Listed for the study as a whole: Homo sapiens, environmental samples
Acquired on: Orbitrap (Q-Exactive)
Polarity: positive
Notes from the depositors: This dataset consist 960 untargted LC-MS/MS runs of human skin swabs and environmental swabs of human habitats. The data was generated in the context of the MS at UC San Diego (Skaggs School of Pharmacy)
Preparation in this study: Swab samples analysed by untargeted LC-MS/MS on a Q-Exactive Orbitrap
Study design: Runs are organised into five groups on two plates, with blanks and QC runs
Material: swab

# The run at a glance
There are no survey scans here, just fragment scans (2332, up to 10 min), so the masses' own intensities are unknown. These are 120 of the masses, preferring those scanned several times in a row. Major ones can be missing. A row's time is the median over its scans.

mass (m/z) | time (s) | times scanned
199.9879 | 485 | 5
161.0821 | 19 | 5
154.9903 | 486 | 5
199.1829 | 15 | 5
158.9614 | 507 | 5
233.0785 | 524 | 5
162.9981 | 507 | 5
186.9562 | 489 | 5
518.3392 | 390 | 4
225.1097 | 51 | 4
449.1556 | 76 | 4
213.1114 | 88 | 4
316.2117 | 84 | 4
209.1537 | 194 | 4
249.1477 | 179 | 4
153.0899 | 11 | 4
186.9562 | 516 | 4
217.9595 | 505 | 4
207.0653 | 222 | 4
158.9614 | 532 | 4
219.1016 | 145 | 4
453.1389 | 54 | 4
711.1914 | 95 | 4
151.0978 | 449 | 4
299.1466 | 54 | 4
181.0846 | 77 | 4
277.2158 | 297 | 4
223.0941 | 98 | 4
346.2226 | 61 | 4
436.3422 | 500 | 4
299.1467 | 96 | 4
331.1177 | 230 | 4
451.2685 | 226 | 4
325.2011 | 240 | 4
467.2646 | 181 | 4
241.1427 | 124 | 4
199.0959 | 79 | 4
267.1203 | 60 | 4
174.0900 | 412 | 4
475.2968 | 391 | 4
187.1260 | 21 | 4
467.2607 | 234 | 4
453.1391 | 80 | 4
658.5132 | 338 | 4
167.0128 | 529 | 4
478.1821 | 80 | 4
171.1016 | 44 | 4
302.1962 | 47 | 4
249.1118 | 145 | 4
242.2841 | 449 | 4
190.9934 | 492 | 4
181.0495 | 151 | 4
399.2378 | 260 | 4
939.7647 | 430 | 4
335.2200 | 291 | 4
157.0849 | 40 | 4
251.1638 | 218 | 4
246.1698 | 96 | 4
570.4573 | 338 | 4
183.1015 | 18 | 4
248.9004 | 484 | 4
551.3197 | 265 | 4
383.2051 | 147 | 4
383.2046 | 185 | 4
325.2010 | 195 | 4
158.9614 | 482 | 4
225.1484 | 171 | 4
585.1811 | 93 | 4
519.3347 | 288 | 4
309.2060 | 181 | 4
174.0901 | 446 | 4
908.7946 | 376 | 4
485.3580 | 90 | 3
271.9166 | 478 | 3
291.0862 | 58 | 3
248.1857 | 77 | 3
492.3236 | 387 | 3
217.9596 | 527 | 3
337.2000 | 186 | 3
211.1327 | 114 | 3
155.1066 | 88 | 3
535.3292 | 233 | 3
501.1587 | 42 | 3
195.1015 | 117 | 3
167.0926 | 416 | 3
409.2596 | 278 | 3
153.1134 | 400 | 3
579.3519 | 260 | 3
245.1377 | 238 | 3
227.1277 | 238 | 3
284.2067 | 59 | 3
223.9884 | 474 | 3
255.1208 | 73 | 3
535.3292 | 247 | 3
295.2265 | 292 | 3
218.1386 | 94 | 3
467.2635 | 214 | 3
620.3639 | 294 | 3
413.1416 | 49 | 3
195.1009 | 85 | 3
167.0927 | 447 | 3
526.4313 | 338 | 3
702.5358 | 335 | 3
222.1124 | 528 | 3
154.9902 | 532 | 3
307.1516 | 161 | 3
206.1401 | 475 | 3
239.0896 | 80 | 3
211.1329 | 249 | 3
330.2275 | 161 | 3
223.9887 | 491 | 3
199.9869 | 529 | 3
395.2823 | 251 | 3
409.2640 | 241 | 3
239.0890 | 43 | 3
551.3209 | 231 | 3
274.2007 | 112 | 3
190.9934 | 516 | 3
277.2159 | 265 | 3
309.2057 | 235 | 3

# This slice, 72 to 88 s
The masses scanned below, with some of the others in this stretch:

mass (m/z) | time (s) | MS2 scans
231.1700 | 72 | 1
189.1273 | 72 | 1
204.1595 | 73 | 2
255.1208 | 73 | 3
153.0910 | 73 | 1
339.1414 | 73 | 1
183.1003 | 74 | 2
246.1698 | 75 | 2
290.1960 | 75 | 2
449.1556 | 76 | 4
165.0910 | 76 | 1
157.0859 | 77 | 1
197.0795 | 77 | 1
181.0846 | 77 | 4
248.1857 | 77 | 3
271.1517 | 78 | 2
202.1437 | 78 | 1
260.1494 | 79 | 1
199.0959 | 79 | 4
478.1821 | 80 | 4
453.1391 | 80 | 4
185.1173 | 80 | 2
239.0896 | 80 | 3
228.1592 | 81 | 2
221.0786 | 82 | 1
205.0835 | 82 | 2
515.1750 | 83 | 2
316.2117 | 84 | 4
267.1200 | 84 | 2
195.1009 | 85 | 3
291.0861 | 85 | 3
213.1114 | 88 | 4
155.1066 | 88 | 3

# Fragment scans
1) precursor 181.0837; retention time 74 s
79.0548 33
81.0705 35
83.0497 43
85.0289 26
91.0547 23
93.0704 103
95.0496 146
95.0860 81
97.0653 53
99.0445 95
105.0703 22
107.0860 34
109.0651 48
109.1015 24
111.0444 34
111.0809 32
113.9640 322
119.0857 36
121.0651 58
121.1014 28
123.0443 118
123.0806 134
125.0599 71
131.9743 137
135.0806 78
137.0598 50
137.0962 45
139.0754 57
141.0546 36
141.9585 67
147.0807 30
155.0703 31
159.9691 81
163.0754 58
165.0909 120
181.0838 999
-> Ion formula probably C8H14NaO3+. The call may need more than this one scan.

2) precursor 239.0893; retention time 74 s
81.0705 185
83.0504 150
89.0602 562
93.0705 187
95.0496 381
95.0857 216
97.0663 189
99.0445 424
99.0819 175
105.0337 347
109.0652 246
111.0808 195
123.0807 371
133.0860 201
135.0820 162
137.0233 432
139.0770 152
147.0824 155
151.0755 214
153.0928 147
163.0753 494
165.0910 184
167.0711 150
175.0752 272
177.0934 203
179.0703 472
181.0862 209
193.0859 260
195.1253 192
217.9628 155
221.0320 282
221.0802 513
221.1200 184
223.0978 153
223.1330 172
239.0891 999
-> Precursor loses H2O to 221.0802. Fragments with one fitting formula: 109.0652 C7H9O+, 99.0445 C5H7O2+, 95.0857 C7H11+, 95.0496 C6H7O+, 89.0602 C4H9O2+.

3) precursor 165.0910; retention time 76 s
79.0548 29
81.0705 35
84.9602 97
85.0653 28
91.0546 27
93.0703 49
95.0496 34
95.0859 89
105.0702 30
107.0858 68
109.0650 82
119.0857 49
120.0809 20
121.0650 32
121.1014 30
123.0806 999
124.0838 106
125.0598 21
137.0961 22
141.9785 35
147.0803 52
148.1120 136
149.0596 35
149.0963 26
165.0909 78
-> Likely formula C10H12O2 ([M+H]+, ion C10H13O2+).

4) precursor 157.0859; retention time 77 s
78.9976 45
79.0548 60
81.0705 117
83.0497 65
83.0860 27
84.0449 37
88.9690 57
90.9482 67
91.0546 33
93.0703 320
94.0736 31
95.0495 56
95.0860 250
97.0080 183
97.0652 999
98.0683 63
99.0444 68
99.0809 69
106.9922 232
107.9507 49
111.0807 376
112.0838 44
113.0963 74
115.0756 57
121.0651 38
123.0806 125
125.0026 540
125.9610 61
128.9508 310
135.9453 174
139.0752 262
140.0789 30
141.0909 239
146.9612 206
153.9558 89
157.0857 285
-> Precursor loses H2O to 139.0752, CH2O2 to 111.0807, C2H4O2 to 97.0652, CH2O2 + H2O to 93.0703. Likely formula C8H12O3 ([M+H]+, ion C8H13O3+).

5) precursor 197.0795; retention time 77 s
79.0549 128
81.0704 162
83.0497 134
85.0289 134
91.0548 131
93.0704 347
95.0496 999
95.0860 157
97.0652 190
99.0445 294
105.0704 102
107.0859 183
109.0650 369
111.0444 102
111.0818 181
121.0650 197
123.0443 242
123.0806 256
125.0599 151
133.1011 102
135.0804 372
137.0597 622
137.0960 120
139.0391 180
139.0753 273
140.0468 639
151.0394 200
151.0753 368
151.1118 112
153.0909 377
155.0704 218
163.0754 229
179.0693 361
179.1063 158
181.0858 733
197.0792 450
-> Precursor loses H2O to 179.0693, CH2O2 to 151.0753, C2H4O2 to 137.0597. Fragments with one fitting formula: 123.0443 C7H7O2+, 109.0650 C7H9O+, 99.0445 C5H7O2+, 95.0496 C6H7O+, 93.0704 C7H9+.

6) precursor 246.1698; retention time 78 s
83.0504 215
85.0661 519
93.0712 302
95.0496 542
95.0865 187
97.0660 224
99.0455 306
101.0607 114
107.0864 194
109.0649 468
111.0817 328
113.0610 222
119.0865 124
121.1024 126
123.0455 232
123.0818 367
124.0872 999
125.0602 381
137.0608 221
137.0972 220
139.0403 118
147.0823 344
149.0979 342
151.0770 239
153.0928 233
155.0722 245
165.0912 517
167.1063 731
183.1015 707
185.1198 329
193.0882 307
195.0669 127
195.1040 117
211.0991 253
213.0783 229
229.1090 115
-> Fragment formulas: 183.1015 C10H15O3+, 167.1063 C10H15O2+, 95.0496 C6H7O+. Ion formula probably C12H24NO4+.

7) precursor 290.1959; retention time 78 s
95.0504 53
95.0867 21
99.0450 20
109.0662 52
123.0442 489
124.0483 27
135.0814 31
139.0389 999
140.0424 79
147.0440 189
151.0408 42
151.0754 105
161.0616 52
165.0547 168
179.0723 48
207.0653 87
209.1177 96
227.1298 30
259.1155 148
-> Ion formula probably C14H28NO5+. This scan alone may not settle the call.

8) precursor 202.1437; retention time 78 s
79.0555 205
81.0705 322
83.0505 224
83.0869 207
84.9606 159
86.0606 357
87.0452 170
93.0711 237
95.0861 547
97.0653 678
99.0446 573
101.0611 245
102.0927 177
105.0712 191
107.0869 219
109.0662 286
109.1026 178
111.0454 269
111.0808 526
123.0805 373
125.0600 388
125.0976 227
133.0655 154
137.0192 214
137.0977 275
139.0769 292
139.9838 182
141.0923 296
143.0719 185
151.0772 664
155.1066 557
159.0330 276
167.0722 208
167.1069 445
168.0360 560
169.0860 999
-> Precursor loses H2O + NH3 to 167.1069, C3H9NO2 to 111.0808. Ion formula probably C10H20NO3+.

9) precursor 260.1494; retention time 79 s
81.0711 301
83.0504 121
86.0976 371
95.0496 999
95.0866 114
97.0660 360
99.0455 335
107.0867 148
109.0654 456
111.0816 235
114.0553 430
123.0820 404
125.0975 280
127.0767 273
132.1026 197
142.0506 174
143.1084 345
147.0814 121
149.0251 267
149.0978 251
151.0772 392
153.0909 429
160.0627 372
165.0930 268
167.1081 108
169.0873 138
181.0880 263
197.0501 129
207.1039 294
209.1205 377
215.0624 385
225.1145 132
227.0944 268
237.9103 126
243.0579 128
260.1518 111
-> Precursor loses C3H9NO2 to 169.0873. Assigned ions: 109.0654 C7H9O+, 95.0496 C6H7O+. Ion formula probably C12H22NO5+.

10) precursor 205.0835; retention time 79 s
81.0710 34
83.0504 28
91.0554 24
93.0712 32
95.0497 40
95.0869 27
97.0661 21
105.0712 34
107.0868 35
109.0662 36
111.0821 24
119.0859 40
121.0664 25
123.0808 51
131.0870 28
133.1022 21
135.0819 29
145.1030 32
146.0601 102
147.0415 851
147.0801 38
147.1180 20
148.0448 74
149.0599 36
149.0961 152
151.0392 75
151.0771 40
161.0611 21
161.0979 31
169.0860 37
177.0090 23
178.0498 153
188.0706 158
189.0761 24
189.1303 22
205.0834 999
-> Fragment formulas: 169.0860 C9H13O3+, 149.0599 C9H9O2+, 147.0801 C10H11O+, 147.0415 C7H8NaO2+, 119.0859 C9H11+, 95.0497 C6H7O+. Ion formula probably C10H14NaO3+.

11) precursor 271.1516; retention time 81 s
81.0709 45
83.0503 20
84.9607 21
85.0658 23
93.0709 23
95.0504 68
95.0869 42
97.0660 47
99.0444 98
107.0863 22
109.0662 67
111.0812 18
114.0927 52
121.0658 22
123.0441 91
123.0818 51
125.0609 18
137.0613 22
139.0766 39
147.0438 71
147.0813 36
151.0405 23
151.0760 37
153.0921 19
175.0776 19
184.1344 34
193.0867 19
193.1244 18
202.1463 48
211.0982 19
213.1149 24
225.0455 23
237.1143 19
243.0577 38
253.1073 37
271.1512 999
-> Fragments with one fitting formula: 107.0863 C8H11+.

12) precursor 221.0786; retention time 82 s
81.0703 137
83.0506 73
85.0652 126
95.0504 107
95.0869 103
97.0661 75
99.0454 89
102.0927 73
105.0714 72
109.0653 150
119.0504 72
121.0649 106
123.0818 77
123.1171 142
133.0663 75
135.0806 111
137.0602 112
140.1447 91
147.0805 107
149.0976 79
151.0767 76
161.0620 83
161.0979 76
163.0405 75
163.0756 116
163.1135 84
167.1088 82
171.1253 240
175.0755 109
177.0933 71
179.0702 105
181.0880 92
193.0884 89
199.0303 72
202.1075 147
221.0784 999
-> Ion formula probably C10H14NaO4+. This scan alone may not settle the call.

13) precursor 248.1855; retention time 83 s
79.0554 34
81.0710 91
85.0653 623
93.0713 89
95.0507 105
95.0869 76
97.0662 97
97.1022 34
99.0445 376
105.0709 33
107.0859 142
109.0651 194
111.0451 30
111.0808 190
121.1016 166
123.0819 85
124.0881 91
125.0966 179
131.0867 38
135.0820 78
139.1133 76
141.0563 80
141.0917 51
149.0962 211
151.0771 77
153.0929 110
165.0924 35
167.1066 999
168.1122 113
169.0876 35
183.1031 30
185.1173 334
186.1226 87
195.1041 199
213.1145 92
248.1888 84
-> Fragment formulas: 167.1066 C10H15O2+, 85.0653 C5H9O+. Likely formula C12H22O4 ([M+NH4]+, ion C12H26NO4+).

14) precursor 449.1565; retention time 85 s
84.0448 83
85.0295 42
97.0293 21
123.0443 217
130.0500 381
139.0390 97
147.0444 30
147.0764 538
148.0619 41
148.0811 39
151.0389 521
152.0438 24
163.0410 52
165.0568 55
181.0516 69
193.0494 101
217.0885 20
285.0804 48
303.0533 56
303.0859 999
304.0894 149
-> Fragments: 303.0859 C16H15O6+, 151.0389 C8H7O3+, 147.0764 C5H11N2O3+. Likely formula C21H24N2O9 ([M+H]+, ion C21H25N2O9+).
Possible structures for C21H24N2O9 [M+H]+ (probability): 15% NC(=O)CCC(NCc1c(O)cc(O)c2c1OC(c1ccc(O)c(O)c1)C(O)C2)C(=O)O (in silico); 85% not listed

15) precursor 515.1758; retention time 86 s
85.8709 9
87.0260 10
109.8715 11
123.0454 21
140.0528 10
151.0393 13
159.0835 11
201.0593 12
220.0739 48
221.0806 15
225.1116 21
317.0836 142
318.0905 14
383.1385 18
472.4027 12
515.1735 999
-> Ion formula probably C21H32NaO13+.

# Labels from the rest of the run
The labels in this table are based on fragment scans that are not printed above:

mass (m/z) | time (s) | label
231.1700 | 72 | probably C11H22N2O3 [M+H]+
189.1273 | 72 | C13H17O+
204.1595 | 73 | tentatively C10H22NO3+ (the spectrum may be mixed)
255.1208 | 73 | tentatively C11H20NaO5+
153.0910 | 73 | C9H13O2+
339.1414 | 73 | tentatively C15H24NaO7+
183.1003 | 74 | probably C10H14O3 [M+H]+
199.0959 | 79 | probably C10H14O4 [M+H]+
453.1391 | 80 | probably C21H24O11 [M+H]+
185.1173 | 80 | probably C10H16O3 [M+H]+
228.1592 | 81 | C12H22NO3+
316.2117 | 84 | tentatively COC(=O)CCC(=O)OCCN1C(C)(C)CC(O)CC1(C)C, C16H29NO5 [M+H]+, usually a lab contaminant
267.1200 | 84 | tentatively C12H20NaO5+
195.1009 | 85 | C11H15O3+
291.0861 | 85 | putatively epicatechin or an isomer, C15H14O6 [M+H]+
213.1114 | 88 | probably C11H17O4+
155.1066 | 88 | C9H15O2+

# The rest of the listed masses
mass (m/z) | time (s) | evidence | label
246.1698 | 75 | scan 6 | tentatively C12H24NO4+
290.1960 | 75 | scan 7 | tentatively C14H28NO5+
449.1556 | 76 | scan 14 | probably C21H24N2O9 [M+H]+
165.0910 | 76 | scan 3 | probably C10H12O2 [M+H]+
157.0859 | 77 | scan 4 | probably C8H12O3 [M+H]+
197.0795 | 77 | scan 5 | unassigned
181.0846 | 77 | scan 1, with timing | tentatively C8H14NaO3+, though it may just be [M+H-H2O]+ of the molecule that gives 199.0959 (C10H14O4)
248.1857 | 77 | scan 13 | probably C12H22O4 [M+NH4]+
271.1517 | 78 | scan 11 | unassigned
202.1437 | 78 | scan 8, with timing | probably [M+NH4]+ of the molecule that gives 185.1173 (C10H16O3)
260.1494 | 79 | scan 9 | tentatively C12H22NO5+
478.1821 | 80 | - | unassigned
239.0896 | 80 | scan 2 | unassigned
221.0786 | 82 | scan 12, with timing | probably [M+Na]+ of the molecule that gives 199.0959 (C10H14O4)
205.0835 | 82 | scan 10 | tentatively C10H14NaO3+
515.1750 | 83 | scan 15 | tentatively C21H32NaO13+

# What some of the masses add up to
- At 79 s, 2 masses probably come from one molecule, C10H14O4: 199.0959 [M+H]+ and 221.0786 [M+Na]+.
- At 80 s, 2 masses probably come from one molecule, C10H16O3: 185.1173 [M+H]+ and 202.1437 [M+NH4]+.